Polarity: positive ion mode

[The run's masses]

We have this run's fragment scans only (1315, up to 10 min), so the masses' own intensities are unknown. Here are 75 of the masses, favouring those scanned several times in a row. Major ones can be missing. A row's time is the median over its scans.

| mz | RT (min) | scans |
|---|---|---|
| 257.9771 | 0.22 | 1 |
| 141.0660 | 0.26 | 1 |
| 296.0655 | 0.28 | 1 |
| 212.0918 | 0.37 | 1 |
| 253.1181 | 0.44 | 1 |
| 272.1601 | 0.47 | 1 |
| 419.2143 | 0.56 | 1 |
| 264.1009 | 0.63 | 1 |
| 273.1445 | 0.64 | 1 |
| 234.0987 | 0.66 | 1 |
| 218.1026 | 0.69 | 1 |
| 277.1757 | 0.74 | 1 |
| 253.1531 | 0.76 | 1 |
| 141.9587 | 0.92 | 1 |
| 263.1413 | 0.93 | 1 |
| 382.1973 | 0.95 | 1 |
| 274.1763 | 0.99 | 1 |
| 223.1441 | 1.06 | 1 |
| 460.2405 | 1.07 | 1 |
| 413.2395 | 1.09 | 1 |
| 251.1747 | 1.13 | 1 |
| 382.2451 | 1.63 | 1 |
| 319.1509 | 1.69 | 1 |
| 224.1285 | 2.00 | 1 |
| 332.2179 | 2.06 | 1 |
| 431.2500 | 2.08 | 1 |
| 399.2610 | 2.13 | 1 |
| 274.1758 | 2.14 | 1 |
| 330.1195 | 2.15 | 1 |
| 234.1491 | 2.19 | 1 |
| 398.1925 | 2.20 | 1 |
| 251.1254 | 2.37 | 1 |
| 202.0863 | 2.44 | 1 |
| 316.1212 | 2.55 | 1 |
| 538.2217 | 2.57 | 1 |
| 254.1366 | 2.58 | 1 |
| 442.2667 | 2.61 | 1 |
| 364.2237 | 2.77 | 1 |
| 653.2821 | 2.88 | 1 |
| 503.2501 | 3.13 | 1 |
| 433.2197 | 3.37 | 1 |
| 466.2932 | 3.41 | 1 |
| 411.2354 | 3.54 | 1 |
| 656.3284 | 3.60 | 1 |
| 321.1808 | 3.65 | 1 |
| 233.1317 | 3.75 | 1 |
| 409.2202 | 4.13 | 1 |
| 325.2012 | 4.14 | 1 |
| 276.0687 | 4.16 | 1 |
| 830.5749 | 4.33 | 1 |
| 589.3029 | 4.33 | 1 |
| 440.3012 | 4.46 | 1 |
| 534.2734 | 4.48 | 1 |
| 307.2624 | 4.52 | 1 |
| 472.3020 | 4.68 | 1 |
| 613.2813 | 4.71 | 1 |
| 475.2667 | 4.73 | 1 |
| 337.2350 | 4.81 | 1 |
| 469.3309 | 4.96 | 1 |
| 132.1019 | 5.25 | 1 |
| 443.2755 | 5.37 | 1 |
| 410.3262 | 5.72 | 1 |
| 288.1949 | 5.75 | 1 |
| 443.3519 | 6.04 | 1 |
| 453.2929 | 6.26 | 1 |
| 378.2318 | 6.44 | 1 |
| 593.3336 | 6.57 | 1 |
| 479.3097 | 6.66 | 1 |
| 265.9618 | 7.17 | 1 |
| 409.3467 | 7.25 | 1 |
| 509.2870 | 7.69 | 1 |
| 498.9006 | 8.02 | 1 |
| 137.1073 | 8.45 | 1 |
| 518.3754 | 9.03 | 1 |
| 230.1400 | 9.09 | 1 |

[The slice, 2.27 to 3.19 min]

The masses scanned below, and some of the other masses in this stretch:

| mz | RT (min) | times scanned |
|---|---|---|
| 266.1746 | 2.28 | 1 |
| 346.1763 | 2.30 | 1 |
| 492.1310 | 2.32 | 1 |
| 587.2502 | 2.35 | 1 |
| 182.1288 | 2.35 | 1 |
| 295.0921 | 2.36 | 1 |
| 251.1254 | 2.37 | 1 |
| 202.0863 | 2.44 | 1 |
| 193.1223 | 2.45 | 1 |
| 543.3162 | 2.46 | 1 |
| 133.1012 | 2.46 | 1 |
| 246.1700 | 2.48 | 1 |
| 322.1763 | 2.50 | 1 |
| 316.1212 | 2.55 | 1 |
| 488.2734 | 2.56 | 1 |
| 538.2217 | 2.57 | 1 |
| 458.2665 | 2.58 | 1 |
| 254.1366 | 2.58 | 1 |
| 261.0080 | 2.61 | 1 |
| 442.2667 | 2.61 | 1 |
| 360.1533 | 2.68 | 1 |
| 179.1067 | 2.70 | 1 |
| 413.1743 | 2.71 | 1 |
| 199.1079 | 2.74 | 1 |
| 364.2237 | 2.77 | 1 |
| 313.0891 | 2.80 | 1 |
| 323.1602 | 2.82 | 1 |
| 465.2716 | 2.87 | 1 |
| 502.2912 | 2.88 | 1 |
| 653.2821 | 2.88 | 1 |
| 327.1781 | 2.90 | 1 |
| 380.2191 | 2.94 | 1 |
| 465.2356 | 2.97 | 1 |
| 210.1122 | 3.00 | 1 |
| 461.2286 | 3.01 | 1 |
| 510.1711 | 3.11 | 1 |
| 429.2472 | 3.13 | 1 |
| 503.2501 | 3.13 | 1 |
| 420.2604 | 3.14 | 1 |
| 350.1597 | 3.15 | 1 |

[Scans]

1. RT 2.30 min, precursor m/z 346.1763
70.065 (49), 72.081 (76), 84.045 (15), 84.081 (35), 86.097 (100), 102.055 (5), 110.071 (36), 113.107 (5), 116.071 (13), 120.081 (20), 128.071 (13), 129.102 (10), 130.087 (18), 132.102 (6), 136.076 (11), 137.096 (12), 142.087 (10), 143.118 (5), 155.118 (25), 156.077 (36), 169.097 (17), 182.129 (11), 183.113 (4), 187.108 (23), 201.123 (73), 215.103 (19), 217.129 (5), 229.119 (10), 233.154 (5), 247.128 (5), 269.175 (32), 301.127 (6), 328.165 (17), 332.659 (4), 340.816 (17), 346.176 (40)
The ion is C18H24N3O4+. Another ion of the same compound would help confirm this. (p = 0.92).
Peak formulas, by exact mass:
70.065: C4H8N+
72.081: C4H10N+
84.045: C4H6NO+
84.081: C5H10N+
86.097: C5H12N+
102.055: C4H8NO2+
110.071: C5H8N3+
113.107: C6H13N2+
116.071: C5H10NO2+
120.081: C8H10N+
128.071: C6H10NO2+
129.102: C6H13N2O+
130.087: C6H12NO2+
132.102: C6H14NO2+
136.076: C8H10NO+
137.096: C9H13O+
142.087: C7H12NO2+
143.118: C7H15N2O+
155.118: C8H15N2O+
156.077: C6H10N3O2+
169.097: C8H13N2O2+
182.129: C9H16N3O+
183.113: C9H15N2O2+
187.108: C8H15N2O3+
201.123: C9H17N2O3+
215.103: C9H15N2O4+
229.119: C10H17N2O4+
233.154: C15H21O2+
328.165: C18H22N3O3+ (H2O lost)
346.176: precursor

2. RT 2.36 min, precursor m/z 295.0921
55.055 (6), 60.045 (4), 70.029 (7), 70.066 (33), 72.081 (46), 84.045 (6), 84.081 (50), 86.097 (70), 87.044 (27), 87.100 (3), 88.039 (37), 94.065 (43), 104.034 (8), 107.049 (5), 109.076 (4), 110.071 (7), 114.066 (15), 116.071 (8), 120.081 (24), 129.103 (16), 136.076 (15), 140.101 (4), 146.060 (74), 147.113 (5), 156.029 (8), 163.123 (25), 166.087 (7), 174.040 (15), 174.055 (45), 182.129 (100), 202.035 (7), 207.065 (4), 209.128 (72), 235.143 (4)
Likely formula C13H14N2O6 ([M+H]+, ion C13H15N2O6+). This scan alone may not settle the call. (p = 0.89).
Peak formulas, by exact mass:
55.055: C4H7+
60.045: C2H6NO+
70.029: C3H4NO+
70.066: C4H8N+
72.081: C4H10N+
84.045: C4H6NO+
84.081: C5H10N+
87.044: C4H7O2+
88.039: C3H6NO2+
94.065: C6H8N+
104.034: C3H6NO3+
107.049: C7H7O+
109.076: C6H9N2+
116.071: C5H10NO2+
120.081: C8H10N+
136.076: C8H10NO+
146.060: C9H8NO+
156.029: C6H6NO4+
163.123: C10H15N2+
166.087: C9H12NO2+
174.040: C6H8NO5+
174.055: C10H8NO2+
202.035: C7H8NO6+ (C6H7N lost)
207.065: C11H11O4+ (C2H4N2O2 lost)
Possible structures for C13H14N2O6 [M+H]+ (probability):
Nc1ccccc1C(=O)CC(NC(=O)CC(=O)O)C(=O)O (in silico): 0.12
not listed: 0.88

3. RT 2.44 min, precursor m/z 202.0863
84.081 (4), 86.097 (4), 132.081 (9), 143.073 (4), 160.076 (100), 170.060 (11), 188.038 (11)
Best ion formula, uncertain: C12H12NO2+. (p = 0.50).
Peak formulas, by exact mass:
132.081: C9H10N+ (C3H2O2 lost)
160.076: C10H10NO+ (C2H2O lost)
170.060: C11H8NO+ (CH4O lost)

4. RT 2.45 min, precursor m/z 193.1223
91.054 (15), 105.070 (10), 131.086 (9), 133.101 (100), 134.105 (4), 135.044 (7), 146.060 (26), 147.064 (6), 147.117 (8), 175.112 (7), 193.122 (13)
The ion is C12H17O2+. (p = 1.00).
Peak formulas, by exact mass:
91.054: C7H7+
105.070: C8H9+ (C4H8O2 lost)
131.086: C10H11+ (C2H6O2 lost)
133.101: C10H13+ (C2H4O2 lost)
135.044: C8H7O2+ (C4H10 lost)
147.117: C11H15+ (CH2O2 lost)
175.112: C12H15O+ (H2O lost)
193.122: precursor

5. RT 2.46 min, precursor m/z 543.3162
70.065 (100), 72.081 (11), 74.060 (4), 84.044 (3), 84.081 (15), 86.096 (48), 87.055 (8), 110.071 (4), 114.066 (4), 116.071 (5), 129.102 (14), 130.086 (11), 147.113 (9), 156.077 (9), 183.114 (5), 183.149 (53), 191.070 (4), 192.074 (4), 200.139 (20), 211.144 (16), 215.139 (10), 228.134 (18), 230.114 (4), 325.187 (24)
Likely formula C24H42N6O8 ([M+H]+, ion C24H43N6O8+). This scan alone may not settle the call. (p = 0.85).
Peak formulas, by exact mass:
70.065: C4H8N+
72.081: C4H10N+
74.060: C3H8NO+
84.081: C5H10N+
86.096: C5H12N+
87.055: C3H7N2O+
110.071: C5H8N3+
114.066: C4H8N3O+
116.071: C5H10NO2+
129.102: C6H13N2O+
130.086: C6H12NO2+
147.113: C6H15N2O2+
156.077: C6H10N3O2+
183.114: C9H15N2O2+
183.149: C10H19N2O+
200.139: C9H18N3O2+
211.144: C11H19N2O2+
215.139: C10H19N2O3+
228.134: C10H18N3O3+
230.114: C9H16N3O4+

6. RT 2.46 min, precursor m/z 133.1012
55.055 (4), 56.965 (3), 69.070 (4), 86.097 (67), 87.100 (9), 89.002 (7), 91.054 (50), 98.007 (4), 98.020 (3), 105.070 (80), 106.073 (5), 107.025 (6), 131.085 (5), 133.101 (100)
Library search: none. No confident formula. Mass differences fit C2H4 to 105.070, C3H6 to 91.054. Small ions: 131.085 C10H11+, 105.070 C8H9+, 91.054 C7H7+, 55.055 C4H7+. Often a marker: 91.054 (benzyl or tropylium); isomers are possible.

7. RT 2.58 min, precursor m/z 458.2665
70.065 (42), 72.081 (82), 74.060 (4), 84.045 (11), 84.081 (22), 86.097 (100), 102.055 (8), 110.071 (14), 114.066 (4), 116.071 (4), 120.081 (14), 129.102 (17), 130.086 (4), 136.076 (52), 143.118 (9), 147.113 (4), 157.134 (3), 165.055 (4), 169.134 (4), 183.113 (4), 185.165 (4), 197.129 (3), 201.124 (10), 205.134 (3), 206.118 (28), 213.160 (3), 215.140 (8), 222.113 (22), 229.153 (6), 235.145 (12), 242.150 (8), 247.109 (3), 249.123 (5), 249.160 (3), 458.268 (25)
Best ion formula, uncertain: C21H37N4O7+. The selected precursor is its M+1 isotope peak. (p = 0.79)

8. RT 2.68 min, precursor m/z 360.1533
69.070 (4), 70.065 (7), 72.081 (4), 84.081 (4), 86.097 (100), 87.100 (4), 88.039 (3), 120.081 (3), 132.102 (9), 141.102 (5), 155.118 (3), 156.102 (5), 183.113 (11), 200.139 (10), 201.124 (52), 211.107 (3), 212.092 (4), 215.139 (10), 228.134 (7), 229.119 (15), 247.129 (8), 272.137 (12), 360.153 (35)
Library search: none. No confident formula. Small ions: 156.102 C8H14NO2+, 86.097 C5H12N+, 70.065 C4H8N+. Often a marker: 86.097 (leucine or isoleucine immonium); isomers are possible.

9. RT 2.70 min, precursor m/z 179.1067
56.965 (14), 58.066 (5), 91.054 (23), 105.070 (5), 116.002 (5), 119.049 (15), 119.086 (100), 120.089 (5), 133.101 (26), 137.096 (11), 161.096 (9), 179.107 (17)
The ion is C11H15O2+. (p = 1.00).
Peak formulas, by exact mass:
91.054: C7H7+ (C4H8O2 lost)
105.070: C8H9+ (C3H6O2 lost)
119.049: C8H7O+ (C3H8O lost)
119.086: C9H11+ (C2H4O2 lost)
133.101: C10H13+ (CH2O2 lost)
137.096: C9H13O+ (C2H2O lost)
161.096: C11H13O+ (H2O lost)
179.107: precursor

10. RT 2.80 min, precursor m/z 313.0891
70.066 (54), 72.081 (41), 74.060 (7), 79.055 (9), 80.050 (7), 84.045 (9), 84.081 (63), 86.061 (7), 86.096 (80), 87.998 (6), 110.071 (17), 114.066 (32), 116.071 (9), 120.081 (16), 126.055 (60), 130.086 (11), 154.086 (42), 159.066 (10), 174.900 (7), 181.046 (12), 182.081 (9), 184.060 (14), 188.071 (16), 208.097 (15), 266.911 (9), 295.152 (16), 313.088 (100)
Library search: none. No confident formula. Mass differences fit C5H8O4 to 181.046. Small ions: 120.081 C8H10N+, 116.071 C5H10NO2+, 86.096 C5H12N+, 86.061 C4H8NO+, 84.081 C5H10N+, 84.045 C4H6NO+, 80.050 C5H6N+, 79.055 C6H7+, 74.060 C3H8NO+, 72.081 C4H10N+, 70.066 C4H8N+. Often a marker: 120.081 (phenylalanine immonium), 86.096 (leucine or isoleucine immonium), 84.081 (lysine or pipecolate immonium); isomers are possible.

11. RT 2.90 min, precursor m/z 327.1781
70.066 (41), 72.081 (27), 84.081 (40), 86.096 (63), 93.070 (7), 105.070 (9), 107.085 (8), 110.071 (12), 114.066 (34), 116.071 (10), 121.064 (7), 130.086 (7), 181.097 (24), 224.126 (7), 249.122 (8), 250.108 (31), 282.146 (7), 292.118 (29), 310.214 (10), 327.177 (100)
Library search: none. No confident formula. Small ions: 116.071 C5H10NO2+, 110.071 C5H8N3+, 107.085 C8H11+, 105.070 C8H9+, 93.070 C7H9+, 86.096 C5H12N+, 84.081 C5H10N+, 72.081 C4H10N+, 70.066 C4H8N+. Often a marker: 110.071 (histidine immonium), 86.096 (leucine or isoleucine immonium), 84.081 (lysine or pipecolate immonium); isomers are possible.

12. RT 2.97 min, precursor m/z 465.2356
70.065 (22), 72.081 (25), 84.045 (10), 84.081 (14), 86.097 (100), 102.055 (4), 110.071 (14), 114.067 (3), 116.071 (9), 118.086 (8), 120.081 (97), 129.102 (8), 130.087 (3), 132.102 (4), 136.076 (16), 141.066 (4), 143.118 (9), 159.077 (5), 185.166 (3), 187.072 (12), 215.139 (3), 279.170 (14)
Likely formula C22H32N4O7 ([M+H]+, ion C22H33N4O7+). (p = 0.88). Class: Polypeptides. This scan alone may not settle the call.
Peak formulas, by exact mass:
70.065: C4H8N+
72.081: C4H10N+
84.045: C4H6NO+
84.081: C5H10N+
86.097: C5H12N+
110.071: C5H8N3+
116.071: C5H10NO2+
118.086: C5H12NO2+
120.081: C8H10N+
129.102: C6H13N2O+
132.102: C6H14NO2+
136.076: C8H10NO+
143.118: C7H15N2O+
159.077: C6H11N2O3+
187.072: C7H11N2O4+
279.170: C15H23N2O3+
Possible structures for C22H32N4O7 [M+H]+ (probability):
CC(C)CC(NC(=O)CN)C(=O)NC(Cc1ccccc1)C(=O)NC(CCC(=O)O)C(=O)O (in silico): 0.13
CCC(C)C(NC(=O)CN)C(=O)NC(Cc1ccccc1)C(=O)NC(CCC(=O)O)C(=O)O (in silico): 0.03
not listed: 0.84

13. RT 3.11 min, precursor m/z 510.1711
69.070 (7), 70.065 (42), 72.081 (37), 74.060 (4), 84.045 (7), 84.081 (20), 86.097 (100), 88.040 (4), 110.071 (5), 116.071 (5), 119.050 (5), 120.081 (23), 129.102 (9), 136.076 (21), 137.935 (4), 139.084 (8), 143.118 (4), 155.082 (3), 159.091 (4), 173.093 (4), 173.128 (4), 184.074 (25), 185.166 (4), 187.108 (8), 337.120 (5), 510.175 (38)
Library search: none. Formula candidates: C22H28N3O11+ 0.08. Small ions: 136.076 C8H10NO+, 120.081 C8H10N+, 86.097 C5H12N+, 84.081 C5H10N+, 84.045 C4H6NO+, 72.081 C4H10N+, 70.065 C4H8N+, 69.070 C5H9+. Often a marker: 136.076 (tyrosine immonium), 120.081 (phenylalanine immonium), 84.081 (lysine or pipecolate immonium); isomers are possible.

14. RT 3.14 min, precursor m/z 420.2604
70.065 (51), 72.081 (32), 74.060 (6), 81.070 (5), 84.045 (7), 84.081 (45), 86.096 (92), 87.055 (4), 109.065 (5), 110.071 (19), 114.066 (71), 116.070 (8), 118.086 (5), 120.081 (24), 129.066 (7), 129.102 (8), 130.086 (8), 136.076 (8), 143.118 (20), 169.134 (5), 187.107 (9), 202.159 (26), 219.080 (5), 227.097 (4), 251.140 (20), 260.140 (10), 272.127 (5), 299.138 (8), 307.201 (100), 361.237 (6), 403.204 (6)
Best ion formula, uncertain: C21H34N5O4+. (p = 0.55).
Peak formulas, by exact mass:
70.065: C4H8N+
72.081: C4H10N+
74.060: C3H8NO+
81.070: C6H9+
84.045: C4H6NO+
84.081: C5H10N+
86.096: C5H12N+
87.055: C3H7N2O+
109.065: C7H9O+
110.071: C5H8N3+
114.066: C4H8N3O+
118.086: C5H12NO2+
120.081: C8H10N+
129.066: C5H9N2O2+
129.102: C6H13N2O+
130.086: C6H12NO2+
136.076: C8H10NO+
143.118: C7H15N2O+
169.134: C9H17N2O+
187.107: C8H15N2O3+
202.159: C14H20N+
219.080: C16H11O+
251.140: C13H19N2O3+
260.140: C14H18N3O2+
307.201: C17H27N2O3+

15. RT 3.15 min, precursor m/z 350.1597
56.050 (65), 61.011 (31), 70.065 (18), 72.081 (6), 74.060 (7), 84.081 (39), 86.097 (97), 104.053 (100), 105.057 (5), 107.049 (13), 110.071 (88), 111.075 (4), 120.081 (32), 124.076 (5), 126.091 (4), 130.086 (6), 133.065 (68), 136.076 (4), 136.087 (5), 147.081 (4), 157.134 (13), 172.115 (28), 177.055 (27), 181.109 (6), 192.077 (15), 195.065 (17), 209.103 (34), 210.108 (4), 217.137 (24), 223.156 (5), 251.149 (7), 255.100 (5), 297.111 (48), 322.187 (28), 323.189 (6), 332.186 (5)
The ion is C18H24NO6+. This scan alone may not settle the call. (p = 0.98).
Peak formulas, by exact mass:
107.049: C7H7O+
133.065: C9H9O+
147.081: C10H11O+
177.055: C10H9O3+
192.077: C11H12O3+•
195.065: C10H11O4+
209.103: C8H17O6+
255.100: C16H15O3+
297.111: C18H17O4+ (2 H2O + NH3 lost)

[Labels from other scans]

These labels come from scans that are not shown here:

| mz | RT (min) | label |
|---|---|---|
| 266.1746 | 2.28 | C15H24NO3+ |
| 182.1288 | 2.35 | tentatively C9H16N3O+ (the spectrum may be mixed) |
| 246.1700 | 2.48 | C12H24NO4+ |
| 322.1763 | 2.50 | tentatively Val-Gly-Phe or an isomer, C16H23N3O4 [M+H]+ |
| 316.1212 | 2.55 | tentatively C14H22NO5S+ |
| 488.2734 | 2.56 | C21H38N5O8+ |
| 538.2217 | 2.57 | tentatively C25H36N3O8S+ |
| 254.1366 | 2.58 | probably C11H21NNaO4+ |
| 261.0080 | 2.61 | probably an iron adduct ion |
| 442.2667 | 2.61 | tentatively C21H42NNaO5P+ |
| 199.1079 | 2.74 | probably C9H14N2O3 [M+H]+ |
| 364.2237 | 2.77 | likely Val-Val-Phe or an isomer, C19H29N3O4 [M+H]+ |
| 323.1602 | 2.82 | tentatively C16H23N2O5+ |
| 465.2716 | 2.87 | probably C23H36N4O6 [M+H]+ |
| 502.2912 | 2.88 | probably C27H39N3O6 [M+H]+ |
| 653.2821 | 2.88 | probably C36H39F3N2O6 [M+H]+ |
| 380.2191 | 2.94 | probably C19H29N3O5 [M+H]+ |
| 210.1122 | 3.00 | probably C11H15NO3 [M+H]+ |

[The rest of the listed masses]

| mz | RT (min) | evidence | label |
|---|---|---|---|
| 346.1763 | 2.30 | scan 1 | probably C18H24N3O4+ |
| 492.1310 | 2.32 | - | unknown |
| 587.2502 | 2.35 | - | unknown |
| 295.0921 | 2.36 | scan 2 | probably C13H14N2O6 [M+H]+ |
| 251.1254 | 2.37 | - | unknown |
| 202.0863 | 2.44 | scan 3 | tentatively C12H12NO2+ |
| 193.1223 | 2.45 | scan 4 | C12H17O2+ |
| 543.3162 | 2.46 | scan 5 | probably C24H42N6O8 [M+H]+ |
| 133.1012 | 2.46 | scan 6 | unknown |
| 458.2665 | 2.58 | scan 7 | perhaps an isotope peak of C21H37N4O7+ |
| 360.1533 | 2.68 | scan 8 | unknown |
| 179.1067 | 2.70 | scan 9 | C11H15O2+ |
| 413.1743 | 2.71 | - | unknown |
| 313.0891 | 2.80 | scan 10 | unknown |
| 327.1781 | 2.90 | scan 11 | unknown |
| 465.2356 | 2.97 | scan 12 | probably C22H32N4O7 [M+H]+ |
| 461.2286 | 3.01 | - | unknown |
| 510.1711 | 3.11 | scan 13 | unknown |
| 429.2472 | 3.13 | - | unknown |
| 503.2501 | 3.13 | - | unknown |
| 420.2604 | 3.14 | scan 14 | tentatively C21H34N5O4+ |
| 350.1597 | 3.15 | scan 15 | probably C18H24NO6+ |